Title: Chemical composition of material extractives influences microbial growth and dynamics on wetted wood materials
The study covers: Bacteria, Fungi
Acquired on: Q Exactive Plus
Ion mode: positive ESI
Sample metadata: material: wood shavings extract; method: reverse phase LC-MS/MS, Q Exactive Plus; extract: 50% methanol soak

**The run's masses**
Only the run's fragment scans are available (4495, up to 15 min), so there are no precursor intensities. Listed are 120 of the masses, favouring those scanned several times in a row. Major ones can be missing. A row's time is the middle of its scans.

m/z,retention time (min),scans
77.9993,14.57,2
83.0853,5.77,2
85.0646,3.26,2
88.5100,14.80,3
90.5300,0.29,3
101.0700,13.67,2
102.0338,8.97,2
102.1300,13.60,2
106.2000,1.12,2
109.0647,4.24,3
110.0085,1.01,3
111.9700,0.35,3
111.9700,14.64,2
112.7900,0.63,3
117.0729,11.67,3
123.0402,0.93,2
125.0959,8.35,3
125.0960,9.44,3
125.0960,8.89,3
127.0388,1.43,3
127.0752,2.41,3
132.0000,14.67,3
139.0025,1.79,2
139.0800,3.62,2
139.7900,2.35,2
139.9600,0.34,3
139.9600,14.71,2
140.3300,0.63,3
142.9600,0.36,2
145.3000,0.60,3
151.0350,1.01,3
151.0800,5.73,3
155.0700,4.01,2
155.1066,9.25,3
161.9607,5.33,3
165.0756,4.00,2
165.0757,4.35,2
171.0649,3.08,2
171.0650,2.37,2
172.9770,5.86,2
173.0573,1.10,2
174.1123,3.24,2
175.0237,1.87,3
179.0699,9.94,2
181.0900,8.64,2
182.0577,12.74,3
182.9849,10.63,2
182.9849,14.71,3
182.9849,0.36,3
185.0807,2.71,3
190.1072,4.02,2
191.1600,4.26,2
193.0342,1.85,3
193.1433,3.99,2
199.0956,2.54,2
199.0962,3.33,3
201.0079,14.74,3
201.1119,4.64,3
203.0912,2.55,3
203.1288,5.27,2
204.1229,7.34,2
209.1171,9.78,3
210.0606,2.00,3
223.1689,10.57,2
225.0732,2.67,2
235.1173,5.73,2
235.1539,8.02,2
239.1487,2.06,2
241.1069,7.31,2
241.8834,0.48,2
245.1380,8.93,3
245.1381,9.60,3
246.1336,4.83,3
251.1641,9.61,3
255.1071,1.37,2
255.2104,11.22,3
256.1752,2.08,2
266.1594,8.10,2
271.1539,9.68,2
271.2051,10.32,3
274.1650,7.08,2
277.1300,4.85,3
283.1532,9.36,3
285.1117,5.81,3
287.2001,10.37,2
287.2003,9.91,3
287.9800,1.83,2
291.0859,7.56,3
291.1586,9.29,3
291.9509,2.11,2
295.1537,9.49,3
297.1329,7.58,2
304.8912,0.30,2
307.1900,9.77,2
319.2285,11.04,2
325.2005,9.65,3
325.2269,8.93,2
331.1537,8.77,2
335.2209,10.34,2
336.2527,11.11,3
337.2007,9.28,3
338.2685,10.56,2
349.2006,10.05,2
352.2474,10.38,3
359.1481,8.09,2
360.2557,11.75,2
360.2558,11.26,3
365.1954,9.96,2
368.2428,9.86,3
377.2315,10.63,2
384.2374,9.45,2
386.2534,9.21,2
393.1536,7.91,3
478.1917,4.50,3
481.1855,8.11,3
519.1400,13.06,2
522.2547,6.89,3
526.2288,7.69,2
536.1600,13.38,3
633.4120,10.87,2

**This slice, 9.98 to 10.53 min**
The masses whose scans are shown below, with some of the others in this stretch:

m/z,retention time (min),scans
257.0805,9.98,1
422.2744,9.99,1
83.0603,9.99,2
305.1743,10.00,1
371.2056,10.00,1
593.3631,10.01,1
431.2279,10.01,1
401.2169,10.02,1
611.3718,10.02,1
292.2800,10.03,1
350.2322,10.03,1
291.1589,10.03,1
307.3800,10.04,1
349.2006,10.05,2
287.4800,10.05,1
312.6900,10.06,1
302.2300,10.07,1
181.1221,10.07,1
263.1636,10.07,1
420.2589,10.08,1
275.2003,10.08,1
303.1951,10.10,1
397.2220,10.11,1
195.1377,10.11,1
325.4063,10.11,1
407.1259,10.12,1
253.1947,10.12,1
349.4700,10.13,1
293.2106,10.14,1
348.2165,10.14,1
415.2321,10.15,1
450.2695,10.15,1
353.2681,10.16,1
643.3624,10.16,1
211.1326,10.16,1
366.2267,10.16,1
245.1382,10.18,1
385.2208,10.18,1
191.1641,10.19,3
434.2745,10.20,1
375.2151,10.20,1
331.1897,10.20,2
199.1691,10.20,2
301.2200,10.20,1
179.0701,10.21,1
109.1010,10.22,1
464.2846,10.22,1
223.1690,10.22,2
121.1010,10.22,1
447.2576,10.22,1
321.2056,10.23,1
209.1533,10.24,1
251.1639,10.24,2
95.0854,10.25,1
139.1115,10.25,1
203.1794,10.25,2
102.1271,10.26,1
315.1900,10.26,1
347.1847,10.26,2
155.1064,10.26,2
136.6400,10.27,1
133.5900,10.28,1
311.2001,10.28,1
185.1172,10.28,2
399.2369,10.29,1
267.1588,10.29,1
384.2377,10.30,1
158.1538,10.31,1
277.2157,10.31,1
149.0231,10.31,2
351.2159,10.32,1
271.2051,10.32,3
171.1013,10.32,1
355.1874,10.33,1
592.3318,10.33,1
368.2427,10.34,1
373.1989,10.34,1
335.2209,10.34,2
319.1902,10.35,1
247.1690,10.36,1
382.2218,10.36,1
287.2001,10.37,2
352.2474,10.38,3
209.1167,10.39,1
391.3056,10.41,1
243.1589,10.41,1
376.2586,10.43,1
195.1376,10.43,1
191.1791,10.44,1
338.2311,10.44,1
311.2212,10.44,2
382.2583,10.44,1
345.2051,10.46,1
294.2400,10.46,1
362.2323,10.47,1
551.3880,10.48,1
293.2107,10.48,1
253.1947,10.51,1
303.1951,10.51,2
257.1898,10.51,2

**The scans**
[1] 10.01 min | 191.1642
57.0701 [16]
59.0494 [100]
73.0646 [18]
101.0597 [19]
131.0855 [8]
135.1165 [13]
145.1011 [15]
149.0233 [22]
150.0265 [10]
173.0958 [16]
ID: Likely formula C10H22O3 ([M+H]+, ion C10H23O3+).
Possible structures for C10H22O3 [M+H]+ (probability): 1-(1-butoxypropan-2-yloxy)propan-2-ol, CCCCOCC(C)OCC(C)O (0.17); 3-(3-butoxypropoxy)propan-1-ol, CCCCOCCCOCCCO (in silico) (0.03); other (0.80)
Annotated peaks: 57.0701 C4H9+ (loss of C6H14O3); 59.0494 C3H7O+ (loss of C7H16O2); 73.0646 C4H9O+ (loss of C6H14O2); 101.0597 C5H9O2+

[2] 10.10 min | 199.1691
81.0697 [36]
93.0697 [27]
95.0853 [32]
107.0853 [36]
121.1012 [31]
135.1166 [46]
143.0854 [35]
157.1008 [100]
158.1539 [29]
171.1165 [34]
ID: The ion is C12H23O2+.
Annotated peaks: 81.0697 C6H9+ (loss of C6H14O2); 93.0697 C7H9+; 95.0853 C7H11+ (loss of C5H12O2); 107.0853 C8H11+; 121.1012 C9H13+; 135.1166 C10H15+

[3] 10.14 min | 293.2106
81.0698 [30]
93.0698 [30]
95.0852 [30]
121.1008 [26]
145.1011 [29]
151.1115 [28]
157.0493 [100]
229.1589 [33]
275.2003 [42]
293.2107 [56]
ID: The ion is C18H29O3+.
Annotated peaks: 81.0698 C6H9+; 93.0698 C7H9+; 95.0852 C7H11+ (loss of C11H18O3); 121.1008 C9H13+ (loss of C9H16O3); 145.1011 C11H13+ (loss of C7H16O3); 151.1115 C10H15O+ (loss of C8H14O2); 229.1589 C16H21O+; 275.2003 C18H27O2+ (loss of H2O); 293.2107 precursor

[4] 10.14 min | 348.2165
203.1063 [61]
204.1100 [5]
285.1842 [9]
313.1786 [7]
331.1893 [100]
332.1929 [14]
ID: Likely formula C20H26O4 ([M+NH4]+, ion C20H30NO4+).
Possible structures for C20H26O4 [M+NH4]+ (probability): 15-Hydroxy-7-oxodehydroabietic acid, CC(C)(O)c1ccc2c(c1)C(=O)CC1C(C)(C(=O)O)CCCC21C (0.17); other (0.83)
Annotated peaks: 203.1063 C13H15O2+ (loss of C7H15NO2); 285.1842 C19H25O2+ (loss of CH5NO2); 313.1786 C20H25O3+ (loss of H2O + NH3); 331.1893 C20H27O4+ (loss of NH3)

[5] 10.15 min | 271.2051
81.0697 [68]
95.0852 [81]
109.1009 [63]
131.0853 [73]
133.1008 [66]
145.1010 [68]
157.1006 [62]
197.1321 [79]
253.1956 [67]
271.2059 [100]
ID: The ion is C19H27O+.
Annotated peaks: 81.0697 C6H9+ (loss of C13H18O); 95.0852 C7H11+ (loss of C12H16O); 109.1009 C8H13+ (loss of C11H14O); 131.0853 C10H11+ (loss of C9H16O); 133.1008 C10H13+ (loss of C9H14O); 145.1010 C11H13+ (loss of C8H14O); 157.1006 C12H13+ (loss of C7H14O); 197.1321 C15H17+ (loss of C4H10O); 253.1956 C19H25+ (loss of H2O); 271.2059 precursor

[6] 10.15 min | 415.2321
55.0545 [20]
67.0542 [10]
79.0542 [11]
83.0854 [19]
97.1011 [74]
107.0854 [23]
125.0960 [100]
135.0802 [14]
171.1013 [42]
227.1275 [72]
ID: The ion is C21H35O8+.
Annotated peaks: 55.0545 C4H7+; 67.0542 C5H7+; 79.0542 C6H7+; 83.0854 C6H11+; 97.1011 C7H13+; 107.0854 C8H11+; 125.0960 C8H13O+; 135.0802 C9H11O+; 171.1013 C9H15O3+; 227.1275 C12H19O4+ (loss of C9H16O4)

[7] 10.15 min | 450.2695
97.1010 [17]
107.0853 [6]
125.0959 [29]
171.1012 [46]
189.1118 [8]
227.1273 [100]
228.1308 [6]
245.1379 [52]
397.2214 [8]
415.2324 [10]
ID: Tentative composition C21H40NO9+.
Annotated peaks: 97.1010 C7H13+; 107.0853 C8H11+; 125.0959 C8H13O+; 171.1012 C9H15O3+; 189.1118 C9H17O4+; 227.1273 C12H19O4+; 245.1379 C12H21O5+; 397.2214 C21H33O7+ (loss of 2 H2O + NH3); 415.2324 C21H35O8+ (loss of H2O + NH3)

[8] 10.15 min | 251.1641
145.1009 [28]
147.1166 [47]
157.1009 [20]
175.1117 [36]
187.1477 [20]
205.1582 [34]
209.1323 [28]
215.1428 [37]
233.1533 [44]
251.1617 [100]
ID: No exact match. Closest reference: Damsin, C=C1C(=O)OC2C1CCC(C)C1CCC(=O)C12C ([M+H]+ 249.1485), shifted by +2.0157 (+H2). (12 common, 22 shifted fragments) Ion C15H23O3+, neutral C15H22O3. Most simply two more hydrogens (a reduced form), position undetermined. The formula is firmer than the structure.
Annotated peaks: 145.1009 C11H13+ (loss of C4H10O3); 147.1166 C11H15+ (loss of C4H8O3); 157.1009 C12H13+; 175.1117 C12H15O+ (loss of C3H8O2); 187.1477 C14H19+ (loss of CH2O2 + H2O); 205.1582 C14H21O+ (loss of CH2O2); 215.1428 C15H19O+ (loss of 2 H2O); 233.1533 C15H21O2+ (loss of H2O); 251.1617 precursor

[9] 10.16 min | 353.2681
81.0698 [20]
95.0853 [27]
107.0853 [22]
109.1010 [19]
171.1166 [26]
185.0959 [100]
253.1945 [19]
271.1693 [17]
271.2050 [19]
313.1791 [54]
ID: The ion is C21H37O4+.
Annotated peaks: 81.0698 C6H9+; 95.0853 C7H11+; 107.0853 C8H11+; 109.1010 C8H13+; 171.1166 C13H15+; 185.0959 C13H13O+; 253.1945 C19H25+; 271.2050 C19H27O+

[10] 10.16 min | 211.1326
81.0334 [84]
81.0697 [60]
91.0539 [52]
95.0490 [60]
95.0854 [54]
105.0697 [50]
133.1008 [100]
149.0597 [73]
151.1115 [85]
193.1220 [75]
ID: Likely formula C12H18O3 ([M+H]+, ion C12H19O3+).
Possible structures for C12H18O3 [M+H]+ (probability): Jasmonic acid, CCC=CCC1C(=O)CCC1CC(=O)O (0.39); other (0.61)
Annotated peaks: 81.0334 C5H5O+ (loss of C7H14O2); 81.0697 C6H9+ (loss of C6H10O3); 91.0539 C7H7+ (loss of C5H12O3); 95.0490 C6H7O+ (loss of C6H12O2); 95.0854 C7H11+ (loss of C5H8O3); 105.0697 C8H9+ (loss of C4H10O3); 133.1008 C10H13+ (loss of C2H6O3); 149.0597 C9H9O2+; 151.1115 C10H15O+ (loss of C2H4O2); 193.1220 C12H17O2+ (loss of H2O)

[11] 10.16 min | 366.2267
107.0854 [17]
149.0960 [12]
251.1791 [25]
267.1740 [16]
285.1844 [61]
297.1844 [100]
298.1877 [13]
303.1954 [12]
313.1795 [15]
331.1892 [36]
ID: Likely formula C20H28O5 ([M+NH4]+, ion C20H32NO5+).
Annotated peaks: 107.0854 C8H11+; 149.0960 C10H13O+; 251.1791 C19H23+; 267.1740 C19H23O+; 285.1844 C19H25O2+; 303.1954 C19H27O3+ (loss of CH5NO2); 313.1795 C20H25O3+ (loss of 2 H2O + NH3); 331.1892 C20H27O4+ (loss of H2O + NH3)

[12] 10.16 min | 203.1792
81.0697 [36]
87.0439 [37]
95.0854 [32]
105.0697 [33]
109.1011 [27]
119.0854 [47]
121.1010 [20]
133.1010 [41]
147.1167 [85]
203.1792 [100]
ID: The ion is C15H23+.
Annotated peaks: 81.0697 C6H9+ (loss of C9H14); 95.0854 C7H11+ (loss of C8H12); 105.0697 C8H9+ (loss of C7H14); 109.1011 C8H13+ (loss of C7H10); 119.0854 C9H11+ (loss of C6H12); 121.1010 C9H13+ (loss of C6H10); 133.1010 C10H13+ (loss of C5H10); 147.1167 C11H15+ (loss of C4H8); 203.1792 precursor

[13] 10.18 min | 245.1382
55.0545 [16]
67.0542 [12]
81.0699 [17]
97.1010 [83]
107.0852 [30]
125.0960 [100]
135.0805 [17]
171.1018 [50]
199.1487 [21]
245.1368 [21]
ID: The ion is C12H21O5+.
Annotated peaks: 55.0545 C4H7+ (loss of C8H14O5); 67.0542 C5H7+ (loss of C7H14O5); 81.0699 C6H9+ (loss of C6H12O5); 97.1010 C7H13+ (loss of C5H8O5); 107.0852 C8H11+ (loss of C4H10O5); 125.0960 C8H13O+ (loss of C4H8O4); 135.0805 C9H11O+; 171.1018 C9H15O3+ (loss of C3H6O2); 245.1368 precursor

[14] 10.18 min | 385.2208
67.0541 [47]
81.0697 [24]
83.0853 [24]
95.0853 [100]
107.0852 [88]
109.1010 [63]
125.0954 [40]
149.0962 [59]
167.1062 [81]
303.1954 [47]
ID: Tentative composition C20H33O7+.
Annotated peaks: 67.0541 C5H7+; 81.0697 C6H9+; 83.0853 C6H11+; 95.0853 C7H11+; 107.0852 C8H11+; 109.1010 C8H13+; 125.0954 C8H13O+; 149.0962 C10H13O+; 167.1062 C10H15O2+; 303.1954 C19H27O3+

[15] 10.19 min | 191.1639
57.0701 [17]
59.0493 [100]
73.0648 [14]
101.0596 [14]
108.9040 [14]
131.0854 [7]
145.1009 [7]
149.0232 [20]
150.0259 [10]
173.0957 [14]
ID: Likely formula C10H22O3 ([M+H]+, ion C10H23O3+).
Possible structures for C10H22O3 [M+H]+ (probability): 1-(1-butoxypropan-2-yloxy)propan-2-ol, CCCCOCC(C)OCC(C)O (0.17); 3-(3-butoxypropoxy)propan-1-ol, CCCCOCCCOCCCO (in silico) (0.03); other (0.80)
Annotated peaks: 57.0701 C4H9+ (loss of C6H14O3); 59.0493 C3H7O+ (loss of C7H16O2); 73.0648 C4H9O+ (loss of C6H14O2); 101.0596 C5H9O2+

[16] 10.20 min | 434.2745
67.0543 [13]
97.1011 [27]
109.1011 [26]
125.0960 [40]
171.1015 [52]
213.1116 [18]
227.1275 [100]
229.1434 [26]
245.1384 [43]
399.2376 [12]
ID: Tentative composition C21H40NO8+.
Annotated peaks: 67.0543 C5H7+; 97.1011 C7H13+; 109.1011 C8H13+; 125.0960 C8H13O+; 171.1015 C9H15O3+; 213.1116 C11H17O4+; 227.1275 C12H19O4+; 229.1434 C12H21O4+; 245.1384 C12H21O5+ (loss of C9H19NO3); 399.2376 C21H35O7+ (loss of H2O + NH3)

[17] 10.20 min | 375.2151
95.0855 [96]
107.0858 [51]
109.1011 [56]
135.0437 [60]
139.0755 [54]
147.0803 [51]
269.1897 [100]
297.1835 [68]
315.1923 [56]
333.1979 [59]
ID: Likely formula C22H30O5 ([M+H]+, ion C22H31O5+).
Annotated peaks: 95.0855 C7H11+; 107.0858 C8H11+; 109.1011 C8H13+; 135.0437 C8H7O2+; 139.0755 C8H11O2+; 147.0803 C10H11O+; 269.1897 C19H25O+ (loss of C3H6O4); 297.1835 C20H25O2+ (loss of C2H6O3)

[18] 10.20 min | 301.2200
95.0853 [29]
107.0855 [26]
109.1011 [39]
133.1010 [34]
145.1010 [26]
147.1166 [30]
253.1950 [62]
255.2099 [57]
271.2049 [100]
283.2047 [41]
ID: Fragments with one fitting formula: 109.1011 C8H13+, 95.0853 C7H11+.

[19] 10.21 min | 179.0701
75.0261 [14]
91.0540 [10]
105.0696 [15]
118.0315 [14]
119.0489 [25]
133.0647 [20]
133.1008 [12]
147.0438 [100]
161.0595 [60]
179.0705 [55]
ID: Level 3: C10H10O3 | [M+H]+ | Coniferyl aldehyde or isomer | COc1cc(C=CC=O)ccc1O.
Annotated peaks: 91.0540 C7H7+ (loss of C3H4O3); 105.0696 C8H9+ (loss of C2H2O3); 119.0489 C8H7O+ (loss of C2H4O2); 133.0647 C9H9O+ (loss of CH2O2); 147.0438 C9H7O2+ (loss of CH4O); 161.0595 C10H9O2+ (loss of H2O); 179.0705 precursor

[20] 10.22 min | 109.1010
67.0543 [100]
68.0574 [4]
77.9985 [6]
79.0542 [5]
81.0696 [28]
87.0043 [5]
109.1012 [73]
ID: The ion is C8H13+.
Annotated peaks: 67.0543 C5H7+ (loss of C3H6); 79.0542 C6H7+ (loss of C2H6); 81.0696 C6H9+ (loss of C2H4); 109.1012 precursor

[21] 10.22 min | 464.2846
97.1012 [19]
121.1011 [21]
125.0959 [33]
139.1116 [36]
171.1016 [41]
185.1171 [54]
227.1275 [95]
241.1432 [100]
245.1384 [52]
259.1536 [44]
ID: Tentative composition C22H42NO9+.
Annotated peaks: 97.1012 C7H13+; 121.1011 C9H13+; 125.0959 C8H13O+; 139.1116 C9H15O+; 171.1016 C9H15O3+; 185.1171 C10H17O3+; 227.1275 C12H19O4+; 241.1432 C13H21O4+; 245.1384 C12H21O5+; 259.1536 C13H23O5+

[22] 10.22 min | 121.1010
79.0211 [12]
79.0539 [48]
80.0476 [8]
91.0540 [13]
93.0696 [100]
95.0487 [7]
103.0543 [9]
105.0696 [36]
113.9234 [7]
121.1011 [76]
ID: The ion is C9H13+.
Annotated peaks: 79.0539 C6H7+ (loss of C3H6); 91.0540 C7H7+ (loss of C2H6); 93.0696 C7H9+ (loss of C2H4); 105.0696 C8H9+ (loss of CH4); 121.1011 precursor

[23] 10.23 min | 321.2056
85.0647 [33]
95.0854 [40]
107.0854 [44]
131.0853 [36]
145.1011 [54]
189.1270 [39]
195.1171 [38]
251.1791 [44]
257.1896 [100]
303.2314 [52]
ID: Likely formula C19H28O4 ([M+H]+, ion C19H29O4+).
Possible structures for C19H28O4 [M+H]+ (probability): Oryzalide A, CC1(C)C(=O)OC(O)C2(C)C1CCC13CC(CCC12)C1(C)OC31 (0.06); 3-HYDROXY-4-(SUCCIN-2-YL)-CARYOLANE delta-LACTONE, CC12CCC3C(CC3(C)C)C3(C1)OC(=O)CC(C(=O)O)C3CC2 (0.04); other (0.90)
Annotated peaks: 85.0647 C5H9O+; 95.0854 C7H11+; 107.0854 C8H11+; 131.0853 C10H11+ (loss of C9H18O4); 145.1011 C11H13+ (loss of C8H16O4); 189.1270 C13H17O+ (loss of C6H12O3); 257.1896 C18H25O+ (loss of CH2O2 + H2O)

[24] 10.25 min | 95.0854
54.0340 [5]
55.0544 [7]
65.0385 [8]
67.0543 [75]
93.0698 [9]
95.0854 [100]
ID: The ion is C7H11+. May be an in-source fragment.
Annotated peaks: 55.0544 C4H7+ (loss of C3H4); 65.0385 C5H5+ (loss of C2H6); 67.0543 C5H7+ (loss of C2H4); 95.0854 precursor

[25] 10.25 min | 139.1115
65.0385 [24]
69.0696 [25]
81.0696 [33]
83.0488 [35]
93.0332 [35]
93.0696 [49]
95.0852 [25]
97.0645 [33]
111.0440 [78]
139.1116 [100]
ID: The ion is C9H15O+.
Annotated peaks: 65.0385 C5H5+ (loss of C4H10O); 69.0696 C5H9+ (loss of C4H6O); 81.0696 C6H9+ (loss of C3H6O); 83.0488 C5H7O+ (loss of C4H8); 93.0696 C7H9+ (loss of C2H6O); 95.0852 C7H11+ (loss of C2H4O); 97.0645 C6H9O+ (loss of C3H6); 139.1116 precursor

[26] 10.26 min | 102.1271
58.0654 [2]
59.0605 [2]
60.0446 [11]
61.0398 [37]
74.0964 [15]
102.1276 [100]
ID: The ion is C6H16N+.

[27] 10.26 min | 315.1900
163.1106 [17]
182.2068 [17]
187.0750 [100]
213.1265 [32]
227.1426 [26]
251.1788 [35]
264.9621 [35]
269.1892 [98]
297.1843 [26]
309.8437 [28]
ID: No annotation.

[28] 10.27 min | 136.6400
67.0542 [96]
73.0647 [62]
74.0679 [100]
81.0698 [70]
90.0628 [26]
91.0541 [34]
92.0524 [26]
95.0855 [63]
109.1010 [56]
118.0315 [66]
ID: Not annotated.

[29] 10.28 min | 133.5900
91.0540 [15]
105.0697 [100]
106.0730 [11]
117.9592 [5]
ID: Unknown.

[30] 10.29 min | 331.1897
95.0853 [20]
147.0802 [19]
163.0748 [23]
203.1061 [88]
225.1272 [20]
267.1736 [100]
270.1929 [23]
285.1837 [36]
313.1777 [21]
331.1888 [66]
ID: The ion is C20H27O4+.
Annotated peaks: 95.0853 C7H11+; 147.0802 C10H11O+ (loss of C10H16O3); 163.0748 C10H11O2+ (loss of C10H16O2); 203.1061 C13H15O2+ (loss of C7H12O2); 225.1272 C16H17O+ (loss of C4H10O3); 267.1736 C19H23O+ (loss of CH2O2 + H2O); 285.1837 C19H25O2+ (loss of CH2O2); 331.1888 precursor

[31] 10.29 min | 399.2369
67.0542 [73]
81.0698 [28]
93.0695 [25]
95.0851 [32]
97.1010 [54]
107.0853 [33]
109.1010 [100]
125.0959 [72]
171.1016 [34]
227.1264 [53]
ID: Tentative formulas, best first: C21H35O7+, score 0.82. Assuming C21H35O7+: peaks explained: 171.1016 C9H15O3+, 125.0959 C8H13O+, 109.1010 C8H13+, 107.0853 C8H11+, 97.1010 C7H13+, 95.0851 C7H11+, 93.0695 C7H9+, 81.0698 C6H9+, 67.0542 C5H7+. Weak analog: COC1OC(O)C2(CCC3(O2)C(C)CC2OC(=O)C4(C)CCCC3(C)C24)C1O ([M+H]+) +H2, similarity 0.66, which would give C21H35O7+.

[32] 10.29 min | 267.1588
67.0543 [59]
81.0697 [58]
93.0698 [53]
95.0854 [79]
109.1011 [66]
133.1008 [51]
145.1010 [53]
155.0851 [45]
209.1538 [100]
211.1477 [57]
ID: Likely formula C15H22O4 ([M+H]+, ion C15H23O4+).
Annotated peaks: 67.0543 C5H7+; 81.0697 C6H9+ (loss of C9H14O4); 93.0698 C7H9+ (loss of C8H14O4); 95.0854 C7H11+ (loss of C8H12O4); 109.1011 C8H13+ (loss of C7H10O4); 133.1008 C10H13+ (loss of C5H10O4); 145.1010 C11H13+ (loss of C4H10O4); 155.0851 C12H11+; 209.1538 C13H21O2+ (loss of C2H2O2)

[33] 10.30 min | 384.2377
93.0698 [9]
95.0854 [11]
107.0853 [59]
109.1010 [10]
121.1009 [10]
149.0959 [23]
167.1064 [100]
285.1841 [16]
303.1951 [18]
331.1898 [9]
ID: Likely formula C20H30O6 ([M+NH4]+, ion C20H34NO6+). Class: Prenol lipids.
Annotated peaks: 93.0698 C7H9+; 95.0854 C7H11+; 107.0853 C8H11+; 109.1010 C8H13+; 121.1009 C9H13+; 149.0959 C10H13O+; 167.1064 C10H15O2+; 285.1841 C19H25O2+; 303.1951 C19H27O3+; 331.1898 C20H27O4+ (loss of 2 H2O + NH3)

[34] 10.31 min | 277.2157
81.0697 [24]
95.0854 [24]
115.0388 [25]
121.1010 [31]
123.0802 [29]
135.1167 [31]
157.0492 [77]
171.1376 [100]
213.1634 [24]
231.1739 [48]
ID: The ion is C18H29O2+.
Annotated peaks: 81.0697 C6H9+ (loss of C12H20O2); 95.0854 C7H11+ (loss of C11H18O2); 121.1010 C9H13+ (loss of C9H16O2); 123.0802 C8H11O+ (loss of C10H18O); 135.1167 C10H15+ (loss of C8H14O2); 171.1376 C10H19O2+ (loss of C8H10); 213.1634 C16H21+; 231.1739 C16H23O+ (loss of C2H6O)

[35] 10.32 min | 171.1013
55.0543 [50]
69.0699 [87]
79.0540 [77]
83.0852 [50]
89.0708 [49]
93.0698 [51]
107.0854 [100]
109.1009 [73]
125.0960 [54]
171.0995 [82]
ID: Likely formula C9H14O3 ([M+H]+, ion C9H15O3+).
Annotated peaks: 55.0543 C4H7+ (loss of C5H8O3); 69.0699 C5H9+ (loss of C4H6O3); 79.0540 C6H7+ (loss of C3H8O3); 83.0852 C6H11+ (loss of C3H4O3); 93.0698 C7H9+ (loss of C2H6O3); 107.0854 C8H11+ (loss of CH2O2 + H2O); 109.1009 C8H13+ (loss of CH2O3); 125.0960 C8H13O+ (loss of CH2O2); 171.0995 precursor

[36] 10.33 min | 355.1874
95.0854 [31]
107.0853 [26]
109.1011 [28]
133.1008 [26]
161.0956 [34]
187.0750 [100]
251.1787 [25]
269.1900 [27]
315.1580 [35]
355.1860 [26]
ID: Tentative composition C20H28NaO4+.
Annotated peaks: 95.0854 C7H11+; 107.0853 C8H11+; 109.1011 C8H13+; 133.1008 C10H13+; 161.0956 C11H13O+ (loss of C9H15NaO3); 187.0750 C12H11O2+ (loss of C8H17NaO2); 251.1787 C19H23+; 269.1900 C19H25O+ (loss of CH3NaO3); 355.1860 precursor

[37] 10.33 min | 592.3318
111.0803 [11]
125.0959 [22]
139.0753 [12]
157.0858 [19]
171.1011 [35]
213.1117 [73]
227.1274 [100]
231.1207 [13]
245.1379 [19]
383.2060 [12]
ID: Tentative composition C28H50NO12+.
Annotated peaks: 111.0803 C7H11O+; 125.0959 C8H13O+; 139.0753 C8H11O2+; 157.0858 C8H13O3+; 171.1011 C9H15O3+; 213.1117 C11H17O4+; 227.1274 C12H19O4+; 245.1379 C12H21O5+; 383.2060 C20H31O7+

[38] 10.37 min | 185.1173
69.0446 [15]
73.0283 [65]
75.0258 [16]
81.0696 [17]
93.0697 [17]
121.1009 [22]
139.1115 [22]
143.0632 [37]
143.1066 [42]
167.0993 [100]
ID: The ion is C10H17O3+.
Possible structures for C10H16O3 [M+H]+ (probability): CC12CCC(=O)OC1CCCCO2 (0.09); CCC12CCC(=O)OC1C(O)CC2 (0.05); 1,6,6-trimethyl-2,7-dioxabicyclo[3.2.2]nonan-3-one, CC12CCC(CC(=O)O1)C(C)(C)O2 (0.04); other (0.82)
Annotated peaks: 73.0283 C3H5O2+ (loss of C7H12O); 81.0696 C6H9+ (loss of C4H8O3); 93.0697 C7H9+ (loss of C3H8O3); 121.1009 C9H13+ (loss of CH2O2 + H2O); 139.1115 C9H15O+ (loss of CH2O2); 143.1066 C8H15O2+ (loss of C2H2O)

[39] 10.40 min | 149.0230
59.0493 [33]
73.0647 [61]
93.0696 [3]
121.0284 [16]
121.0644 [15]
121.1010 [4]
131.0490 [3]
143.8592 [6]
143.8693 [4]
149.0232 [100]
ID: Tentative composition C8H5O3+. This scan alone may not settle the call.

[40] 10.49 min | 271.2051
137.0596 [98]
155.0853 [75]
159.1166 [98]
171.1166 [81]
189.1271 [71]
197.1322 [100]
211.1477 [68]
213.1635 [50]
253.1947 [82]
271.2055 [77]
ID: The ion is C19H27O+. Class: Steroids and steroid derivatives.
Annotated peaks: 155.0853 C12H11+ (loss of C7H16O); 159.1166 C12H15+ (loss of C7H12O); 171.1166 C13H15+ (loss of C6H12O); 189.1271 C13H17O+ (loss of C6H10); 197.1322 C15H17+ (loss of C4H10O); 211.1477 C16H19+ (loss of C3H8O); 213.1635 C16H21+ (loss of C3H6O); 253.1947 C19H25+ (loss of H2O); 271.2055 precursor

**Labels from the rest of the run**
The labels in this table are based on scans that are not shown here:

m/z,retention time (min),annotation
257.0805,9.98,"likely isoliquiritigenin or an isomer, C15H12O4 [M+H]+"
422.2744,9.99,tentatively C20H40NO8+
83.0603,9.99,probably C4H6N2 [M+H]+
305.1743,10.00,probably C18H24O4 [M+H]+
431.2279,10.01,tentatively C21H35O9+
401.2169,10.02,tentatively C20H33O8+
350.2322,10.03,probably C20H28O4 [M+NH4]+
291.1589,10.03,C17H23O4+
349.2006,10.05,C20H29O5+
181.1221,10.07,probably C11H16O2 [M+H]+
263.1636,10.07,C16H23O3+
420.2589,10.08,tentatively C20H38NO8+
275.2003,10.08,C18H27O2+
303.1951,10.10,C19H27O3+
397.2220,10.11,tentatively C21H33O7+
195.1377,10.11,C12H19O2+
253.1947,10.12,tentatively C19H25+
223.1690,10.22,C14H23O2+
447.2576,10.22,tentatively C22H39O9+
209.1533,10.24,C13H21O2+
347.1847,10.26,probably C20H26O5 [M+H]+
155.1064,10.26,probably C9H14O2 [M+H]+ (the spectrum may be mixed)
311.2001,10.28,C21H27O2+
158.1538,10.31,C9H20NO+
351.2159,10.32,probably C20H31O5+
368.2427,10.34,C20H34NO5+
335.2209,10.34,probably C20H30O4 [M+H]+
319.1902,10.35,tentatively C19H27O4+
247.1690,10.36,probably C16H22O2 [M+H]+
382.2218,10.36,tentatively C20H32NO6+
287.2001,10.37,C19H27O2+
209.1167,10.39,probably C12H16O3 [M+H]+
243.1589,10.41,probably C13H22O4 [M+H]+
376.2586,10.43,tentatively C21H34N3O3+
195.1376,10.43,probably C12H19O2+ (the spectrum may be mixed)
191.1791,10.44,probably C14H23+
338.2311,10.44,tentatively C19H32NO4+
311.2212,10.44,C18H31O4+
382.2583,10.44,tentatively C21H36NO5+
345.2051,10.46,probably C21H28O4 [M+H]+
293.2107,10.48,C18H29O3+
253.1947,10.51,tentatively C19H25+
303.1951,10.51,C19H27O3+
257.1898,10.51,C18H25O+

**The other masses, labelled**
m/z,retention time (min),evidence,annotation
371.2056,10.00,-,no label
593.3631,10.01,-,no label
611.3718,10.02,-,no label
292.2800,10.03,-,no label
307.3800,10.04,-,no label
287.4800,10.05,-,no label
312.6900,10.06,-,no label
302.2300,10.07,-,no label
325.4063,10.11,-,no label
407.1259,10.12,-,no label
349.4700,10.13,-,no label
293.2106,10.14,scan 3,C18H29O3+
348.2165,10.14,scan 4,probably C20H26O4 [M+NH4]+
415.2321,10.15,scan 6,C21H35O8+
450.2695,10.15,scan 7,tentatively C21H40NO9+
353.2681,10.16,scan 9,C21H37O4+
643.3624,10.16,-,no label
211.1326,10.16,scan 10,probably C12H18O3 [M+H]+
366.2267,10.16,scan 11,probably C20H28O5 [M+NH4]+
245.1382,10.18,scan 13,C12H21O5+
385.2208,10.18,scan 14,tentatively C20H33O7+
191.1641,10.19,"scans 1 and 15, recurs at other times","probably C10H22O3 [M+H]+ (perhaps background, or a peak's tail)"
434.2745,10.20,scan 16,tentatively C21H40NO8+
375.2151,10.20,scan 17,probably C22H30O5 [M+H]+
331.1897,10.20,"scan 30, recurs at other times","C20H27O4+ (perhaps background, or a peak's tail)"
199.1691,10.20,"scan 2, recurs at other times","C12H23O2+ (perhaps background, or a peak's tail)"
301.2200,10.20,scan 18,no label
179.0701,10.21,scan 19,"tentatively Coniferyl aldehyde or an isomer, C10H10O3 [M+H]+"
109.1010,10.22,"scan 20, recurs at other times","C8H13+ (perhaps background, or a peak's tail)"
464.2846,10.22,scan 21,tentatively C22H42NO9+
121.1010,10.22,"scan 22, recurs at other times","C9H13+ (perhaps background, or a peak's tail)"
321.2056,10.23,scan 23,probably C19H28O4 [M+H]+
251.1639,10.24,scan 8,probably C15H22O3 [M+H]+
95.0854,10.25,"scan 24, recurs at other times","C7H11+ (perhaps background, or a peak's tail)"
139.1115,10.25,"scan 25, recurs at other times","C9H15O+ (perhaps background, or a peak's tail)"
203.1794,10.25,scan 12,C15H23+
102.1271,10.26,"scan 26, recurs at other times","probably C6H16N+ (perhaps background, or a peak's tail)"
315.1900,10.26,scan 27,no label
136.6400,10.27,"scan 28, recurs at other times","no label (perhaps background, or a peak's tail)"
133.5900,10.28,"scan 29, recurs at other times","no label (perhaps background, or a peak's tail)"
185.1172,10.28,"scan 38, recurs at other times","C10H17O3+ (perhaps background, or a peak's tail)"
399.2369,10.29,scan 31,no label
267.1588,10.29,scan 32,probably C15H22O4 [M+H]+
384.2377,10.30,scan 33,probably C20H30O6 [M+NH4]+
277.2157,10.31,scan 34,C18H29O2+
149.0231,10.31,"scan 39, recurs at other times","tentatively C8H5O3+ (perhaps background, or a peak's tail)"
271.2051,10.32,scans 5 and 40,C19H27O+
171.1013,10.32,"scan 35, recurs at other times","probably C9H14O3 [M+H]+ (perhaps background, or a peak's tail)"
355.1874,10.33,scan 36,tentatively C20H28NaO4+
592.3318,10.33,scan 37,tentatively C28H50NO12+
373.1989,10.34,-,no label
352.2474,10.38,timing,probably [M+NH4]+ of the molecule that gives 335.2209 (C20H30O4)
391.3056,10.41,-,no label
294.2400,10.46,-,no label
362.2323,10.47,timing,probably [M+NH4]+ of the molecule that gives 345.2051 (C21H28O4)
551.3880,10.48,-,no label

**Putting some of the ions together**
- At 10.34 min, 2 masses probably come from one molecule, C20H30O4: 335.2209 [M+H]+ and 352.2474 [M+NH4]+.
- At 10.46 min, 2 masses probably come from one molecule, C21H28O4: 345.2051 [M+H]+ and 362.2323 [M+NH4]+.